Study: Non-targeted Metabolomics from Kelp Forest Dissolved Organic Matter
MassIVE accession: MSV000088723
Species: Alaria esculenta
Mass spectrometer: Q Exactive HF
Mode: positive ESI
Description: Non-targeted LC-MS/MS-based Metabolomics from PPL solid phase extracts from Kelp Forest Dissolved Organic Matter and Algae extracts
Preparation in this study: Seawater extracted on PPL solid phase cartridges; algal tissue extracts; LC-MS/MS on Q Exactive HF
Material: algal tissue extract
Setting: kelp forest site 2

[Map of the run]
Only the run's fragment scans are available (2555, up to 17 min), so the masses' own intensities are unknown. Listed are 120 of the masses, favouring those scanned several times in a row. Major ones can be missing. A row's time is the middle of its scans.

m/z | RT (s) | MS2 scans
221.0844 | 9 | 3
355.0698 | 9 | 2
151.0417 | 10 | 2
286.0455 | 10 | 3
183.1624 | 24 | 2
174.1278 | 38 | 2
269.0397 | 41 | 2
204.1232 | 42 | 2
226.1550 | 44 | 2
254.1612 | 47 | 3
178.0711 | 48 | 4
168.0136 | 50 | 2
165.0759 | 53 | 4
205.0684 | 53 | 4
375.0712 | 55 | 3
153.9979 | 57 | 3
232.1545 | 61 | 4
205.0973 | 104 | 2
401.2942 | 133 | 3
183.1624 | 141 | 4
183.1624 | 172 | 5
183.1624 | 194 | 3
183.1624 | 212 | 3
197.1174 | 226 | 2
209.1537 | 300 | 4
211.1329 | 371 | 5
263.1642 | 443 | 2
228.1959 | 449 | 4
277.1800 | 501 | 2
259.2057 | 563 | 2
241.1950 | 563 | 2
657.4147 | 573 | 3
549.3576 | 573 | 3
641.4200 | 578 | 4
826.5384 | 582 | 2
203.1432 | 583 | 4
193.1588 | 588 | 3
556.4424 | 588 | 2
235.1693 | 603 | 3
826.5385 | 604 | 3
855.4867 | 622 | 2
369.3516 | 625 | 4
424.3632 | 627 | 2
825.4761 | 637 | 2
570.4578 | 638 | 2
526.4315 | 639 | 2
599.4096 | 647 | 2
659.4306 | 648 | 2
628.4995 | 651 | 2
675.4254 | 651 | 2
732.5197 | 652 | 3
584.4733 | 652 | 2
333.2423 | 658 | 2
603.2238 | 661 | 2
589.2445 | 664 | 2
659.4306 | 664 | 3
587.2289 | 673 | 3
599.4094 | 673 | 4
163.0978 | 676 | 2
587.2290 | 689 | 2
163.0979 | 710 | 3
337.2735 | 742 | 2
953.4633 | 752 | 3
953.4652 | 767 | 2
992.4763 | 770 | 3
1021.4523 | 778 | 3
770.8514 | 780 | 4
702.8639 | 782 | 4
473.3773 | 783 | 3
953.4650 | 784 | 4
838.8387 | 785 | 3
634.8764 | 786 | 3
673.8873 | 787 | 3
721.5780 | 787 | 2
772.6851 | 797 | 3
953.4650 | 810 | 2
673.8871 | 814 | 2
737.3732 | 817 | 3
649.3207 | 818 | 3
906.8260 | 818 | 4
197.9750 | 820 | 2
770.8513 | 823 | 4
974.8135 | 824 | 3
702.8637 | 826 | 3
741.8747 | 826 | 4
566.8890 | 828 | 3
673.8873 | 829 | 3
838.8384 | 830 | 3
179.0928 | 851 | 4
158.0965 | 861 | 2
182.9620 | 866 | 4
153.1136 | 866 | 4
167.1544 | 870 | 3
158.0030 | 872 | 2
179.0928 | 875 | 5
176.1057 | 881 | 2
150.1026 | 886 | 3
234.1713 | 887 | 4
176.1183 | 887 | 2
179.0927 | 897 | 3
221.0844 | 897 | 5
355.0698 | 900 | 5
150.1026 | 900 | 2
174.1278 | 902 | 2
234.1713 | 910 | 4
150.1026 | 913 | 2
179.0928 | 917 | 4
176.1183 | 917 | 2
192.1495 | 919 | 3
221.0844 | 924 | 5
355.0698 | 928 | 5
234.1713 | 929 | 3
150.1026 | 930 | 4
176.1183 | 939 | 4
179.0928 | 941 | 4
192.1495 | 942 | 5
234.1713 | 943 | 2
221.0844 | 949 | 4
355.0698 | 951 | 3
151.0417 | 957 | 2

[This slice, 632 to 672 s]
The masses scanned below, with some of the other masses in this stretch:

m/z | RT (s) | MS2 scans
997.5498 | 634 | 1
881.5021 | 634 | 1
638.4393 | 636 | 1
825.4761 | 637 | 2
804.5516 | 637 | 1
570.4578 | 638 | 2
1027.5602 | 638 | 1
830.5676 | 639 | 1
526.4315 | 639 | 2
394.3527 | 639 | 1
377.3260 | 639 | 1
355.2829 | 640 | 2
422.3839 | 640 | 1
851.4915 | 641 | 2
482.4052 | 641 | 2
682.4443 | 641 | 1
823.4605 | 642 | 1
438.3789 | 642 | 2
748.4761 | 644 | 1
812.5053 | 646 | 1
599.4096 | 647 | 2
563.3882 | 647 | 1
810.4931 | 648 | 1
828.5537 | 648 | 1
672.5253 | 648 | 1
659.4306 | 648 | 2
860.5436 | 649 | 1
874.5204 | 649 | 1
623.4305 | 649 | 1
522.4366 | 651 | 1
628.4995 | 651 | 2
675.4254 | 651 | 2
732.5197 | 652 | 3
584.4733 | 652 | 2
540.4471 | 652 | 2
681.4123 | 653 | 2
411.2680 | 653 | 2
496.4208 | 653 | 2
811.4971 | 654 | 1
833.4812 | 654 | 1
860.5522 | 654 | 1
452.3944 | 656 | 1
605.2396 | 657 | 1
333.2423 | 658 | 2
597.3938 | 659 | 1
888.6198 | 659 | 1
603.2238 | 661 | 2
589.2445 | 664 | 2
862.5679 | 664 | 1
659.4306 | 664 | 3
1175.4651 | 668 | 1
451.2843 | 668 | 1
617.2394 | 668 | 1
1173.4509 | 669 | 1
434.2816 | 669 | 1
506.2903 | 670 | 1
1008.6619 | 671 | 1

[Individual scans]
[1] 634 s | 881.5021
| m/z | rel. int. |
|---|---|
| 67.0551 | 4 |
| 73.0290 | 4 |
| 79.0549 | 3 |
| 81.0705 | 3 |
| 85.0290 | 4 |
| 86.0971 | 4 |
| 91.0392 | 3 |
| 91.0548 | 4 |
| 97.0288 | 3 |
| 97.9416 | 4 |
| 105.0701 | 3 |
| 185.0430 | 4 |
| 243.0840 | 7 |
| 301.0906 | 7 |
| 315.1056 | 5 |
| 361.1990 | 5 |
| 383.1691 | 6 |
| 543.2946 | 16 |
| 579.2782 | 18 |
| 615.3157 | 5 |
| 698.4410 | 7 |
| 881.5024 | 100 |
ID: Fragments with one fitting formula: 105.0701 C8H9+, 97.0288 C5H5O2+, 91.0548 C7H7+, 91.0392 C3H7O3+, 86.0971 C5H12N+, 85.0290 C4H5O2+, 81.0705 C6H9+, 79.0549 C6H7+, 73.0290 C3H5O2+. Often a marker: 91.0548 (benzyl or tropylium); isomers are possible. No confident formula. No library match.

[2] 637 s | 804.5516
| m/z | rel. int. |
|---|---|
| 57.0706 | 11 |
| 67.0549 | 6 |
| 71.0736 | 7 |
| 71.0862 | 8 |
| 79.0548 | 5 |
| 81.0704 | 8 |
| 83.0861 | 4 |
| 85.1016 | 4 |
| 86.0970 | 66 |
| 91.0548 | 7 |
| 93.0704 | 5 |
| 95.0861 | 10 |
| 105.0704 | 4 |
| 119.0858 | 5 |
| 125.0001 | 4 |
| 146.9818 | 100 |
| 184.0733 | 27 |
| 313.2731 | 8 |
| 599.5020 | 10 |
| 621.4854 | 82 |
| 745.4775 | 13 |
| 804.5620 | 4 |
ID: Likely formula C44H80NO8P ([M+Na]+, ion C44H80NNaO8P+). (p = 0.93). Likely class: Glycerophospholipids.
Fragment ions: 57.0706 = C4H9+; 67.0549 = C5H7+; 71.0862 = C5H11+; 79.0548 = C6H7+; 81.0704 = C6H9+; 85.1016 = C6H13+; 86.0970 = C5H12N+; 91.0548 = C7H7+; 93.0704 = C7H9+; 95.0861 = C7H11+; 105.0704 = C8H9+; 119.0858 = C9H11+; 146.9818 = C2H5NaO4P+; 599.5020 = C37H68NaO4+; 621.4854 = C39H66NaO4+; 804.5620 = C44H80NNaO8P+ (precursor)

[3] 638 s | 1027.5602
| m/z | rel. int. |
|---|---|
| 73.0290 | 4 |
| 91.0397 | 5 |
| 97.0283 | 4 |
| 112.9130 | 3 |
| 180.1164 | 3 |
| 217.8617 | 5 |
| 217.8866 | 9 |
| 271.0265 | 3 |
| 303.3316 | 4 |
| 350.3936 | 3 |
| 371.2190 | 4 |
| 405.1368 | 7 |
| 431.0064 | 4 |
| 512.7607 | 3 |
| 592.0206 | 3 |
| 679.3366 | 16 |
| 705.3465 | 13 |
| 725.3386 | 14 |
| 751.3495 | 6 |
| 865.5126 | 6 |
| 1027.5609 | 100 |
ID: Fragments with one fitting formula: 97.0283 C5H5O2+, 91.0397 C3H7O3+, 73.0290 C3H5O2+. No confident formula. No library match.

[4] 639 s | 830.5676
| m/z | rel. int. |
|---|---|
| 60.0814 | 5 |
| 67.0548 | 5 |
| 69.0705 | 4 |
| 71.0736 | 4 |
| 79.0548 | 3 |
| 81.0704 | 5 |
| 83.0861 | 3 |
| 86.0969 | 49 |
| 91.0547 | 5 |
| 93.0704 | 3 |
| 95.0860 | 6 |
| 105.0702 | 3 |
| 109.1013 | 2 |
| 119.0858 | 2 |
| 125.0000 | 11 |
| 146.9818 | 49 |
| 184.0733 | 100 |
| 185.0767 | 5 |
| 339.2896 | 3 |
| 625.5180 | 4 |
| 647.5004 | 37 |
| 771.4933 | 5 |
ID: Composition C46H82NNaO8P+; not identified further. (p = 0.92). Likely class: Glycerophospholipids.
Fragment ions: 60.0814 = C3H10N+; 67.0548 = C5H7+; 69.0705 = C5H9+; 81.0704 = C6H9+; 86.0969 = C5H12N+; 91.0547 = C7H7+; 95.0860 = C7H11+; 146.9818 = C2H5NaO4P+; 647.5004 = C34H73NaO7P+

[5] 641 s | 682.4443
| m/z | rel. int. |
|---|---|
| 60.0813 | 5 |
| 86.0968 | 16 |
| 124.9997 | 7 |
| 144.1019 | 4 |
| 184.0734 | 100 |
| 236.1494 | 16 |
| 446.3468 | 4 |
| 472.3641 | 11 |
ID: Composition C37H65NO8P+; not identified further. (p = 0.92). Likely class: Glycerophospholipids.
Fragment ions: 60.0813 = C3H10N+; 86.0968 = C5H12N+; 124.9997 = C2H6O4P+; 184.0734 = C5H15NO4P+; 236.1494 = C10H22NO5+

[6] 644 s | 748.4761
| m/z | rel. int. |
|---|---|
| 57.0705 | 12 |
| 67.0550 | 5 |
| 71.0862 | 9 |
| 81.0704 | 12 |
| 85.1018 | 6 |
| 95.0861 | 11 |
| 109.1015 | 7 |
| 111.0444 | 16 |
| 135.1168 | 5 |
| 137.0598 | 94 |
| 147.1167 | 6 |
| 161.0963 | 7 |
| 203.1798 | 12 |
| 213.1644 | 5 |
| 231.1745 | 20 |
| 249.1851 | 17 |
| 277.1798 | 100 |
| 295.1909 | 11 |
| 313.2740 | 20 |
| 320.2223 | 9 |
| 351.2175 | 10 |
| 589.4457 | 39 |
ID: Ion formula probably C38H71NO11P+. (p = 0.52).
Fragment ions: 57.0705 = C4H9+; 67.0550 = C5H7+; 71.0862 = C5H11+; 81.0704 = C6H9+; 85.1018 = C6H13+; 95.0861 = C7H11+; 109.1015 = C8H13+; 111.0444 = C6H7O2+; 135.1168 = C10H15+; 137.0598 = C8H9O2+; 147.1167 = C11H15+; 161.0963 = C11H13O+; 203.1798 = C15H23+; 213.1644 = C16H21+; 231.1745 = C16H23O+; 249.1851 = C16H25O2+; 277.1798 = C17H25O3+; 295.1909 = C17H27O4+; 313.2740 = C19H37O3+; 320.2223 = C19H30NO3+; 351.2175 = C20H31O5+

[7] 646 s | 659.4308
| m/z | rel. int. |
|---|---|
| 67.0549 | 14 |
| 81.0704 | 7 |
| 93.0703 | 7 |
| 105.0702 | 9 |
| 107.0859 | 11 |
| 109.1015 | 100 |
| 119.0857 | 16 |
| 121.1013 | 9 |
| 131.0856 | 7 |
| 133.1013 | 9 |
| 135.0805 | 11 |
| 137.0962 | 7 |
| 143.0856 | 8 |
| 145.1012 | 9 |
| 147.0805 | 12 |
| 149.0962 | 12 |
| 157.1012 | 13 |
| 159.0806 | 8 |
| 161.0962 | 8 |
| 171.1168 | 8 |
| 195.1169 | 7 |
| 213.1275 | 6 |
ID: Level 2: Fucoxanthin | C42H58O6 | [M+H]+ | CC(=O)OC1CC(C)(C)C(=C=CC(C)=CC=CC(C)=CC=CC=C(C)C=CC=C(C)C(=O)CC23OC2(C)CC(O)CC3(C)C)C(C)(O)C1. Compound class: Lipids and lipid-like molecules / Prenol lipids.
Fragment ions: 67.0549 = C5H7+; 81.0704 = C6H9+; 93.0703 = C7H9+; 105.0702 = C8H9+; 107.0859 = C8H11+; 109.1015 = C8H13+; 119.0857 = C9H11+; 121.1013 = C9H13+; 131.0856 = C10H11+; 133.1013 = C10H13+; 135.0805 = C9H11O+; 137.0962 = C9H13O+; 143.0856 = C11H11+; 145.1012 = C11H13+; 147.0805 = C10H11O+; 149.0962 = C10H13O+; 157.1012 = C12H13+; 159.0806 = C11H11O+; 161.0962 = C11H13O+; 171.1168 = C13H15+; 195.1169 = C15H15+; 213.1275 = C15H17O+

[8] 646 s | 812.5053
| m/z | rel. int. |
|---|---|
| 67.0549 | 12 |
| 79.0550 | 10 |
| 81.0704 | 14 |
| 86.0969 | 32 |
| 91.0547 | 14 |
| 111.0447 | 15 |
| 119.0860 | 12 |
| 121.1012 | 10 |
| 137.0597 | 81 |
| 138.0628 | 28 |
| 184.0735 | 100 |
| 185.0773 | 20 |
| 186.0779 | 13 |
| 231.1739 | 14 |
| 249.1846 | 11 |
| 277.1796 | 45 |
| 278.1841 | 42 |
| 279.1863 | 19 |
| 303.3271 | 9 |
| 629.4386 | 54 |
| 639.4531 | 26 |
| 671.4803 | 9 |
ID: Fragments with one fitting formula: 121.1012 C9H13+, 119.0860 C9H11+, 111.0447 C6H7O2+, 91.0547 C7H7+, 86.0969 C5H12N+, 81.0704 C6H9+, 67.0549 C5H7+. No confident formula. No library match.

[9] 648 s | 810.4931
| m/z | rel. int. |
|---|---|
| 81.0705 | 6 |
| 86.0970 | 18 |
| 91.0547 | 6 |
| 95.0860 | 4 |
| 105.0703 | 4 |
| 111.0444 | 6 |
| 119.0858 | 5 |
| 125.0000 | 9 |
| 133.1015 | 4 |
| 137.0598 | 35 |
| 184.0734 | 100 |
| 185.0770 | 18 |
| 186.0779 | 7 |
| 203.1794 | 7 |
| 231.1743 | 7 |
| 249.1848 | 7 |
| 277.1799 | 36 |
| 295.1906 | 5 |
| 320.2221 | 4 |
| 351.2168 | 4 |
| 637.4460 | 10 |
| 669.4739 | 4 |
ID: Fragments with one fitting formula: 111.0444 C6H7O2+, 91.0547 C7H7+, 86.0970 C5H12N+, 81.0705 C6H9+. No confident formula. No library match.

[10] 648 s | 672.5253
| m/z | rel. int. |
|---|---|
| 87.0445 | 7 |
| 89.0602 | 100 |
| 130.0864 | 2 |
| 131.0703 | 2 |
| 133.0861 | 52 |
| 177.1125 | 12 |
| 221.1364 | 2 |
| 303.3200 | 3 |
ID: Likely formula C34H70O11 ([M+NH4]+, ion C34H74NO11+). (p = 0.91). Likely class: Organooxygen compounds.
Fragment ions: 87.0445 = C4H7O2+; 89.0602 = C4H9O2+; 133.0861 = C6H13O3+; 177.1125 = C8H17O4+
Ranked candidates for C34H70O11 [M+NH4]+: CCCCCCCCCCCCCCOCCOCCOCCOCCOCCOCCOCCOCCOCCOCCO (0.28); CCCCCCCCCCCCC(C)OCCOCCOCCOCCOCCOCCOCCOCCOCCOCCO (in silico) (0.05); something else (0.67)

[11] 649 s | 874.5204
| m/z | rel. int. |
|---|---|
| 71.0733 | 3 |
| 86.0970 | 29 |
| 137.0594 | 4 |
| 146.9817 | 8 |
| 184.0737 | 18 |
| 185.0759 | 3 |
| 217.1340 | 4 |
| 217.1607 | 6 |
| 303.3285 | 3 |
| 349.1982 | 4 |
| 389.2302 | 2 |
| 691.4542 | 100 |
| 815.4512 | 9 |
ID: Ion formula probably C46H78NNaO11P+. (p = 0.71). Likely class: Glycerophospholipids.
Fragment ions: 86.0970 = C5H12N+; 146.9817 = C2H5NaO4P+; 691.4542 = C34H69NaO10P+; 815.4512 = C43H69NaO11P+ (C3H9N lost)

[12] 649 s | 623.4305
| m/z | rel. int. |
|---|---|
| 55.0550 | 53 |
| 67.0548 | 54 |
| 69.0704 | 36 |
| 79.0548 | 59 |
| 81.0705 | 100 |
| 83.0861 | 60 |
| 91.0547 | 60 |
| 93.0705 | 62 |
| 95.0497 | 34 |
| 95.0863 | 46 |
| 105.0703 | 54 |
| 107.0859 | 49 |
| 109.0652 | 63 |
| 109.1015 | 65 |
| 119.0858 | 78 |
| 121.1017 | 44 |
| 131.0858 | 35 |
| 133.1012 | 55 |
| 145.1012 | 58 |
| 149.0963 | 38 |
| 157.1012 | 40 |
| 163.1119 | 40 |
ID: Ranked ion formulas (unconfirmed): C39H59O6+, score 0.75. Top candidate: [M+H]+ of C39H58O6. Under C39H59O6+: assigned product ions: 163.1119 C11H15O+, 157.1012 C12H13+, 149.0963 C10H13O+, 145.1012 C11H13+, 133.1012 C10H13+, 131.0858 C10H11+, 121.1017 C9H13+, 119.0858 C9H11+, 109.1015 C8H13+, 109.0652 C7H9O+, 107.0859 C8H11+, 105.0703 C8H9+, 95.0863 C7H11+, 95.0497 C6H7O+, 93.0705 C7H9+, 91.0547 C7H7+, 83.0861 C6H11+, 81.0705 C6H9+, 79.0548 C6H7+, 69.0704 C5H9+, 67.0548 C5H7+, 55.0550 C4H7+. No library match.

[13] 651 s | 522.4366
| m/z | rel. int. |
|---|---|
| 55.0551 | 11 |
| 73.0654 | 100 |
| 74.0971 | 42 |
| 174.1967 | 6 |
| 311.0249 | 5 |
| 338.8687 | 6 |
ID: Ion formula probably C28H60NO7+. This ion alone may not settle the call. (p = 0.80).
Fragment ions: 55.0551 = C4H7+; 73.0654 = C4H9O+; 74.0971 = C4H12N+

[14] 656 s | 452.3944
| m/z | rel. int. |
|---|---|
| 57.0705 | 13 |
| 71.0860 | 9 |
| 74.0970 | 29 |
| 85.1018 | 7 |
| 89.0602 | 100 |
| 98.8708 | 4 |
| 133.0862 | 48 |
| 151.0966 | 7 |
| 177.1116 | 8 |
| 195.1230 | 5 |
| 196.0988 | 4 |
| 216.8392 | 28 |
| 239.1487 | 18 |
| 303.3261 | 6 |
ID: Composition C24H54NO6+; not identified further. (p = 1.00). Likely class: Organooxygen compounds.
Fragment ions: 57.0705 = C4H9+; 71.0860 = C5H11+; 85.1018 = C6H13+; 151.0966 = C6H15O4+; 195.1230 = C8H19O5+; 239.1487 = C10H23O6+

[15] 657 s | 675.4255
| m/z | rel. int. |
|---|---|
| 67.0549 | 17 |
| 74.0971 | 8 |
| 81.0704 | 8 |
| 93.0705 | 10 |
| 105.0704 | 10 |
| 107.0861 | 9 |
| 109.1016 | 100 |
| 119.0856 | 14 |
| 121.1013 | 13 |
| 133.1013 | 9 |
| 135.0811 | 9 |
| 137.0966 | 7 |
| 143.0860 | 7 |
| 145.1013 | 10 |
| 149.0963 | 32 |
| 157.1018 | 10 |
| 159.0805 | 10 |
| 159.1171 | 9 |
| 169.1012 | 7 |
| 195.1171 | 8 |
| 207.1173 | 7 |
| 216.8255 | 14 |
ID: [M+H]+ of C42H58O7; a weak lead is CC(=O)OC1CC(C)(C)C(=C=CC(=CC=CC(C)=CC=CC=C(C)C=CC=C(C)C(=O)CC23OC2(C)CC(O)CC3(C)C)CO)C(C)(O)C1 or something close to it. (p = 0.52). Likely class: Prenol lipids.
Fragment ions: 67.0549 = C5H7+; 81.0704 = C6H9+; 93.0705 = C7H9+; 105.0704 = C8H9+; 107.0861 = C8H11+; 109.1016 = C8H13+; 119.0856 = C9H11+; 121.1013 = C9H13+; 133.1013 = C10H13+; 135.0811 = C9H11O+; 137.0966 = C9H13O+; 143.0860 = C11H11+; 145.1013 = C11H13+; 149.0963 = C10H13O+; 157.1018 = C12H13+; 159.0805 = C11H11O+; 159.1171 = C12H15+; 169.1012 = C13H13+; 195.1171 = C15H15+; 207.1173 = C16H15+
Ranked candidates for C42H58O7 [M+H]+: CC(=O)OC1CC(C)(C)C(=C=CC(=CC=CC(C)=CC=CC=C(C)C=CC=C(C)C(=O)CC23OC2(C)CC(O)CC3(C)C)CO)C(C)(O)C1 (0.26); CC(=O)OC1CC(C)(C)C(=C2OC2C(C)=CC=CC(C)=CC=CC=C(C)C=CC=C(C)C(=O)CC23OC2(C)CC(O)CC3(C)C)C(C)(O)C1 (0.04); something else (0.70)

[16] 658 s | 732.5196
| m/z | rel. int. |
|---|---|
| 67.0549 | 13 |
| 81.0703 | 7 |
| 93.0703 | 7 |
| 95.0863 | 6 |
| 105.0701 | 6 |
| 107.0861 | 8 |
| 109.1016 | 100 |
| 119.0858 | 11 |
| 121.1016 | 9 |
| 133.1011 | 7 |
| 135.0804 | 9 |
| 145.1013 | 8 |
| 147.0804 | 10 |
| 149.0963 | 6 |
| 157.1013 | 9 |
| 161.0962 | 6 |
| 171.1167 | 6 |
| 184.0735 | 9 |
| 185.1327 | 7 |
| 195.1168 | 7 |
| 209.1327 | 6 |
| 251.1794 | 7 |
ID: Ion formula probably C46H70NO6+. (p = 0.78).
Fragment ions: 67.0549 = C5H7+; 81.0703 = C6H9+; 93.0703 = C7H9+; 95.0863 = C7H11+; 105.0701 = C8H9+; 107.0861 = C8H11+; 109.1016 = C8H13+; 119.0858 = C9H11+; 121.1016 = C9H13+; 133.1011 = C10H13+; 135.0804 = C9H11O+; 145.1013 = C11H13+; 147.0804 = C10H11O+; 149.0963 = C10H13O+; 157.1013 = C12H13+; 161.0962 = C11H13O+; 171.1167 = C13H15+; 185.1327 = C14H17+; 195.1168 = C15H15+; 209.1327 = C16H17+; 251.1794 = C19H23+

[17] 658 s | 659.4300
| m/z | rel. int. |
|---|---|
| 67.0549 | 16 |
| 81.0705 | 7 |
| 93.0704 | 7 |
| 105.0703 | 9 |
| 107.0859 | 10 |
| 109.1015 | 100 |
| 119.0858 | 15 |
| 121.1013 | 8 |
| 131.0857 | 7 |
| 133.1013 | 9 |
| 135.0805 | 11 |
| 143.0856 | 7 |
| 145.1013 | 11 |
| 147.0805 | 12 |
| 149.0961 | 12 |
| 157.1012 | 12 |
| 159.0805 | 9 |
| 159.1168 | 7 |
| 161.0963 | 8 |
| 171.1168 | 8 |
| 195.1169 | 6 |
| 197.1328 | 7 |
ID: Level 2: Fucoxanthin | C42H58O6 | [M+H]+ | CC(=O)OC1CC(C)(C)C(=C=CC(C)=CC=CC(C)=CC=CC=C(C)C=CC=C(C)C(=O)CC23OC2(C)CC(O)CC3(C)C)C(C)(O)C1. Class: Lipids and lipid-like molecules / Prenol lipids.
Fragment ions: 67.0549 = C5H7+; 81.0705 = C6H9+; 93.0704 = C7H9+; 105.0703 = C8H9+; 107.0859 = C8H11+; 109.1015 = C8H13+; 119.0858 = C9H11+; 121.1013 = C9H13+; 131.0857 = C10H11+; 133.1013 = C10H13+; 135.0805 = C9H11O+; 143.0856 = C11H11+; 145.1013 = C11H13+; 147.0805 = C10H11O+; 149.0961 = C10H13O+; 157.1012 = C12H13+; 159.0805 = C11H11O+; 159.1168 = C12H15+; 161.0963 = C11H13O+; 171.1168 = C13H15+; 195.1169 = C15H15+; 197.1328 = C15H17+

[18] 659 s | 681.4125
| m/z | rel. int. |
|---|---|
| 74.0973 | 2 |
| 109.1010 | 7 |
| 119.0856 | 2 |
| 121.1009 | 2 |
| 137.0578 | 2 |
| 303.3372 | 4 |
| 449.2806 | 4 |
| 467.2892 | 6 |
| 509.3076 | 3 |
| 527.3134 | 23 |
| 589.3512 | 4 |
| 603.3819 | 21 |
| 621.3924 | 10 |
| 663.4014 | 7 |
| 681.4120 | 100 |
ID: This mass peaks at the same time as that of scan 7, and the two masses fit one molecule, C42H58O6, as [M+H]+ there and [M+Na]+ here. [M+Na]+ of C42H58O6, probably Fucoxanthin, CC(=O)OC1CC(C)(C)C(=C=CC(C)=CC=CC(C)=CC=CC=C(C)C=CC=C(C)C(=O)CC23OC2(C)CC(O)CC3(C)C)C(C)(O)C1. (p = 0.85). Likely class: Prenol lipids.
Fragment ions: 109.1010 = C8H13+; 119.0856 = C9H11+; 121.1009 = C9H13+; 137.0578 = C6H10NaO2+; 509.3076 = C35H41O3+; 527.3134 = C33H44NaO4+; 589.3512 = C35H50NaO6+ (C7H8 lost); 603.3819 = C40H52NaO3+ (C2H6O3 lost); 621.3924 = C40H54NaO4+ (C2H4O2 lost); 681.4120 = C42H58NaO6+ (precursor)
Ranked candidates for C42H58O6 [M+Na]+: Fucoxanthin, CC(=O)OC1CC(C)(C)C(=C=CC(C)=CC=CC(C)=CC=CC=C(C)C=CC=C(C)C(=O)CC23OC2(C)CC(O)CC3(C)C)C(C)(O)C1 (0.85); something else (0.15)

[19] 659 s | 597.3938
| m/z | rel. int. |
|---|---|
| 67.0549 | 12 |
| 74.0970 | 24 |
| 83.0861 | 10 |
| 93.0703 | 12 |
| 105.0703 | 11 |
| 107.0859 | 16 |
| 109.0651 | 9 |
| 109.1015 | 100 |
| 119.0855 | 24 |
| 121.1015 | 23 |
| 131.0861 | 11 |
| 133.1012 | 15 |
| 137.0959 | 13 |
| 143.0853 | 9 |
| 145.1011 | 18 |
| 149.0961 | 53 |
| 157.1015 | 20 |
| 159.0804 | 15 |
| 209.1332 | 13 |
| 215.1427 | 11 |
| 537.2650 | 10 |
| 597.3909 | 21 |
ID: Composition C40H53O4+; not identified further. (p = 1.00). Likely class: Prenol lipids.
Fragment ions: 67.0549 = C5H7+; 83.0861 = C6H11+; 93.0703 = C7H9+; 105.0703 = C8H9+; 107.0859 = C8H11+; 109.0651 = C7H9O+; 109.1015 = C8H13+; 119.0855 = C9H11+; 121.1015 = C9H13+; 131.0861 = C10H11+; 133.1012 = C10H13+; 137.0959 = C9H13O+; 143.0853 = C11H11+; 145.1011 = C11H13+; 149.0961 = C10H13O+; 157.1015 = C12H13+; 159.0804 = C11H11O+; 209.1332 = C16H17+; 597.3909 = C40H53O4+ (precursor)

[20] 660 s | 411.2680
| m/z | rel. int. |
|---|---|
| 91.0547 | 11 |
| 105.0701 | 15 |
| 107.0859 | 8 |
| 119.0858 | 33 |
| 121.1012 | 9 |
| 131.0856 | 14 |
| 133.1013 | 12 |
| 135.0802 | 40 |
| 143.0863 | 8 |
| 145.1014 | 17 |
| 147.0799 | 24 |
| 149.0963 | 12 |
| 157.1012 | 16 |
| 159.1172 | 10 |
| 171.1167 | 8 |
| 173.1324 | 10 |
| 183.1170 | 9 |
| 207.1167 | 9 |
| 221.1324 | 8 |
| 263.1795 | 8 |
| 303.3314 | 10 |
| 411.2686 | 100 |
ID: Fragments with one fitting formula: 159.1172 C12H15+, 157.1012 C12H13+, 149.0963 C10H13O+, 145.1014 C11H13+, 143.0863 C11H11+, 133.1013 C10H13+, 131.0856 C10H11+, 121.1012 C9H13+, 119.0858 C9H11+, 107.0859 C8H11+, 105.0701 C8H9+, 91.0547 C7H7+. Often a marker: 91.0547 (benzyl or tropylium); isomers are possible. No confident formula. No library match.

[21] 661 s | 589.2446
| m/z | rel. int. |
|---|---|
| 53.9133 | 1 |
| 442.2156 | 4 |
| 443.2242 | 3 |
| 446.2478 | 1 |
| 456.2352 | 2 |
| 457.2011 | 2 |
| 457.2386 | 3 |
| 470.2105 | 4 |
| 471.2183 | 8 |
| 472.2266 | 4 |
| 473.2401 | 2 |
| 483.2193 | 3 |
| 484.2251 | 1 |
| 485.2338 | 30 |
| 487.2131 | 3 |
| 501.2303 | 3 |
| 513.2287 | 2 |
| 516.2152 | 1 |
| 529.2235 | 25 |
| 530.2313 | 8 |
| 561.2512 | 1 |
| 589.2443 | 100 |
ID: Ion formula probably C35H33N4O5+.

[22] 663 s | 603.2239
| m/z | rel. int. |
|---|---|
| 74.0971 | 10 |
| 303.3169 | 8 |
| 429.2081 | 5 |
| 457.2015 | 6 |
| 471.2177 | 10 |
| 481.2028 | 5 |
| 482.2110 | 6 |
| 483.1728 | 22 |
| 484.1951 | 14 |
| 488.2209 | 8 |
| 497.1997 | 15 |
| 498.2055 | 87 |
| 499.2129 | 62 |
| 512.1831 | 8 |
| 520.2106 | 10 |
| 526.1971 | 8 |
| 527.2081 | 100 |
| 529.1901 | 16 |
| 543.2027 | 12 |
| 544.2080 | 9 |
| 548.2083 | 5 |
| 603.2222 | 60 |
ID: Ion formula probably C35H31N4O6+.

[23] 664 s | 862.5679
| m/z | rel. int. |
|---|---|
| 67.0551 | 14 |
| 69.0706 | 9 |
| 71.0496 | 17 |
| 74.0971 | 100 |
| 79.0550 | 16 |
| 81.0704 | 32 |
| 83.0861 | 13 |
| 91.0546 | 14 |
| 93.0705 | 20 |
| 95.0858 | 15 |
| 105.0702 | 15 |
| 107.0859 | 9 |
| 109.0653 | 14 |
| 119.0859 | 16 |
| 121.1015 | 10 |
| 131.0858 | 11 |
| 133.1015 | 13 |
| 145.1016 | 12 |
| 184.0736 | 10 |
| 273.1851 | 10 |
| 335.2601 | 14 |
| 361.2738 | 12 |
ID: Ion formula probably C48H80NO12+. (p = 0.55).
Fragment ions: 67.0551 = C5H7+; 69.0706 = C5H9+; 71.0496 = C4H7O+; 79.0550 = C6H7+; 81.0704 = C6H9+; 83.0861 = C6H11+; 91.0546 = C7H7+; 93.0705 = C7H9+; 95.0858 = C7H11+; 105.0702 = C8H9+; 107.0859 = C8H11+; 109.0653 = C7H9O+; 119.0859 = C9H11+; 121.1015 = C9H13+; 131.0858 = C10H11+; 133.1015 = C10H13+; 145.1016 = C11H13+; 273.1851 = C18H25O2+; 335.2601 = C21H35O3+; 361.2738 = C23H37O3+

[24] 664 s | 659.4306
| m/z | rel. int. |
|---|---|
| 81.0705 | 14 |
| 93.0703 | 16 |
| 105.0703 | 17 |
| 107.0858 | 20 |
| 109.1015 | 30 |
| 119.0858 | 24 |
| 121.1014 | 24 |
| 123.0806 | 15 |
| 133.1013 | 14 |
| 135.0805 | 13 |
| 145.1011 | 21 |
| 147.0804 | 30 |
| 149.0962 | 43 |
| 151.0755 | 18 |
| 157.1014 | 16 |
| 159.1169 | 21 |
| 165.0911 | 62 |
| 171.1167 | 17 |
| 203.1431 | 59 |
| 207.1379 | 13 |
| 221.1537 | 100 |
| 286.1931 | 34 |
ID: [M+H]+ of C42H58O6; probably Fucoxanthin, CC(=O)OC1CC(C)(C)C(=C=CC(C)=CC=CC(C)=CC=CC=C(C)C=CC=C(C)C(=O)CC23OC2(C)CC(O)CC3(C)C)C(C)(O)C1 or a near isomer. (p = 0.76). Likely class: Prenol lipids.
Fragment ions: 81.0705 = C6H9+; 93.0703 = C7H9+; 105.0703 = C8H9+; 107.0858 = C8H11+; 109.1015 = C8H13+; 119.0858 = C9H11+; 121.1014 = C9H13+; 123.0806 = C8H11O+; 133.1013 = C10H13+; 135.0805 = C9H11O+; 145.1011 = C11H13+; 147.0804 = C10H11O+; 149.0962 = C10H13O+; 151.0755 = C9H11O2+; 157.1014 = C12H13+; 159.1169 = C12H15+; 165.0911 = C10H13O2+; 171.1167 = C13H15+; 203.1431 = C14H19O+; 207.1379 = C13H19O2+; 221.1537 = C14H21O2+; 286.1931 = C19H26O2+•
Ranked candidates for C42H58O6 [M+H]+: Fucoxanthin, CC(=O)OC1CC(C)(C)C(=C=CC(C)=CC=CC(C)=CC=CC=C(C)C=CC=C(C)C(=O)CC23OC2(C)CC(O)CC3(C)C)C(C)(O)C1 (0.19); something else (0.81)

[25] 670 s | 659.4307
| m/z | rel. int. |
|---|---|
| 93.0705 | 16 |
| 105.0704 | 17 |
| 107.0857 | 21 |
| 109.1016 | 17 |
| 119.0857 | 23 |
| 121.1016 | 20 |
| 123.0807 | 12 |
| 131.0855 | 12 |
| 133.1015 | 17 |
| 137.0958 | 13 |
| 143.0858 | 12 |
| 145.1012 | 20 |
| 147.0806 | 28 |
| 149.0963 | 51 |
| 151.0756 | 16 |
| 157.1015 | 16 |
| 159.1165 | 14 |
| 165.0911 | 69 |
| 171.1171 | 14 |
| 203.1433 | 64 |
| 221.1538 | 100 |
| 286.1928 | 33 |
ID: [M+H]+ of C42H58O6; probably Fucoxanthin, CC(=O)OC1CC(C)(C)C(=C=CC(C)=CC=CC(C)=CC=CC=C(C)C=CC=C(C)C(=O)CC23OC2(C)CC(O)CC3(C)C)C(C)(O)C1 or a near isomer. (p = 0.76). Likely class: Prenol lipids.
Fragment ions: 93.0705 = C7H9+; 105.0704 = C8H9+; 107.0857 = C8H11+; 109.1016 = C8H13+; 119.0857 = C9H11+; 121.1016 = C9H13+; 123.0807 = C8H11O+; 131.0855 = C10H11+; 133.1015 = C10H13+; 137.0958 = C9H13O+; 143.0858 = C11H11+; 145.1012 = C11H13+; 147.0806 = C10H11O+; 149.0963 = C10H13O+; 151.0756 = C9H11O2+; 157.1015 = C12H13+; 159.1165 = C12H15+; 165.0911 = C10H13O2+; 171.1171 = C13H15+; 203.1433 = C14H19O+; 221.1538 = C14H21O2+; 286.1928 = C19H26O2+•
Ranked candidates for C42H58O6 [M+H]+: Fucoxanthin, CC(=O)OC1CC(C)(C)C(=C=CC(C)=CC=CC(C)=CC=CC=C(C)C=CC=C(C)C(=O)CC23OC2(C)CC(O)CC3(C)C)C(C)(O)C1 (0.19); something else (0.81)

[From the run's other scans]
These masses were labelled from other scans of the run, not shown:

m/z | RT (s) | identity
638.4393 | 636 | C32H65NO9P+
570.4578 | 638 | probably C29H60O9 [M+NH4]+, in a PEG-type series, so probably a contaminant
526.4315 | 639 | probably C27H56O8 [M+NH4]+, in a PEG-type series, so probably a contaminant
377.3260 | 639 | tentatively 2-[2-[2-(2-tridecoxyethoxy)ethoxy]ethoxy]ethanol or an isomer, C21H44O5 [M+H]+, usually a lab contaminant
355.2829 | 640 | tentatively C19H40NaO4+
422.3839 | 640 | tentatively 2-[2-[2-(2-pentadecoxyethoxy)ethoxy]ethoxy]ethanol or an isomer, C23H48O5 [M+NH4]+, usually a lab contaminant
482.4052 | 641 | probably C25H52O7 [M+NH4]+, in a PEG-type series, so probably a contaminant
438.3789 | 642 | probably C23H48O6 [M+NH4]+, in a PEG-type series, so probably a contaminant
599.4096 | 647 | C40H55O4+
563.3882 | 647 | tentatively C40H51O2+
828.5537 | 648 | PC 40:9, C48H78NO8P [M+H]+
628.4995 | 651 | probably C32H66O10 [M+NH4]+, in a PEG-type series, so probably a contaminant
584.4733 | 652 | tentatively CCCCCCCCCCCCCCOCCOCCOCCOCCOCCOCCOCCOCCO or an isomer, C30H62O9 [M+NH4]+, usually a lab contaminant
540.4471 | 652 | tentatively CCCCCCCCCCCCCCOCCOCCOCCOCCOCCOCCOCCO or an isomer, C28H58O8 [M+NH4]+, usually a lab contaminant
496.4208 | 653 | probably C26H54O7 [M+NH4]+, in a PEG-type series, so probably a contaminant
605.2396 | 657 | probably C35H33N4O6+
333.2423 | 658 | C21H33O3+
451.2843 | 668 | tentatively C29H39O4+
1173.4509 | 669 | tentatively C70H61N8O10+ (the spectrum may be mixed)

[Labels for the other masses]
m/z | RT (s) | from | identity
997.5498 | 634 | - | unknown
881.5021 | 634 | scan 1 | unknown
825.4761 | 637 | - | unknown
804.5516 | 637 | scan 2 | probably C44H80NO8P [M+Na]+
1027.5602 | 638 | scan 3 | unknown
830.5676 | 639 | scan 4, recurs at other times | C46H82NNaO8P+ (perhaps background, or a peak's tail)
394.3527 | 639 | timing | probably [M+NH4]+ of the molecule that gives 377.3260 (C21H44O5), usually a lab contaminant
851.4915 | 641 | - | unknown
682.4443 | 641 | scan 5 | C37H65NO8P+
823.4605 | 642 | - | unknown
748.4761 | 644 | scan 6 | tentatively C38H71NO11P+
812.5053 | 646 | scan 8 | unknown
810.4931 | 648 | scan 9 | unknown
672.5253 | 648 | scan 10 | probably C34H70O11 [M+NH4]+, in a PEG-type series, so probably a contaminant
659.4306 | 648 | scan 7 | putatively Fucoxanthin, C42H58O6 [M+H]+
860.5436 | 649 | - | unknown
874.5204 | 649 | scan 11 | tentatively C46H78NNaO11P+
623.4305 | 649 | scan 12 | unknown
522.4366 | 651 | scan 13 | tentatively C28H60NO7+
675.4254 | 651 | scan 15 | tentatively CC(=O)OC1CC(C)(C)C(=C=CC(=CC=CC(C)=CC=CC=C(C)C=CC=C(C)C(=O)CC23OC2(C)CC(O)CC3(C)C)CO)C(C)(O)C1 or an isomer, C42H58O7 [M+H]+
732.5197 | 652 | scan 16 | tentatively C46H70NO6+
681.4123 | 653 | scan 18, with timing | probably [M+Na]+ of the molecule that gives 659.4306 (putatively Fucoxanthin)
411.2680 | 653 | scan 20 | unknown
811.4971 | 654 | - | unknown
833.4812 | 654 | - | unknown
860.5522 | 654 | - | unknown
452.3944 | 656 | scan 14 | C24H54NO6+, in a PEG-type series, so probably a contaminant
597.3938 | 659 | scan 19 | C40H53O4+
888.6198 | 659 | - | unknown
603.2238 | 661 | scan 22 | tentatively C35H31N4O6+
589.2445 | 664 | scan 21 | tentatively C35H33N4O5+
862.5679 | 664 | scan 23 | tentatively C48H80NO12+
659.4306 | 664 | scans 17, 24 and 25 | putatively Fucoxanthin, C42H58O6 [M+H]+
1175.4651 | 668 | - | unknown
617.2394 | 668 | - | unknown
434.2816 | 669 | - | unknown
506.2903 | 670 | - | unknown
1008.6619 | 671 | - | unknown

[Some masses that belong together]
- At 639 s, 2 masses probably come from one molecule, tentatively 2-[2-[2-(2-tridecoxyethoxy)ethoxy]ethoxy]ethanol or an isomer (C21H44O5), usually a lab contaminant: 377.3260 [M+H]+ and 394.3527 [M+NH4]+.
- At 648 s, 2 masses probably come from one molecule, putatively Fucoxanthin (C42H58O6): 659.4306 [M+H]+ and 681.4123 [M+Na]+.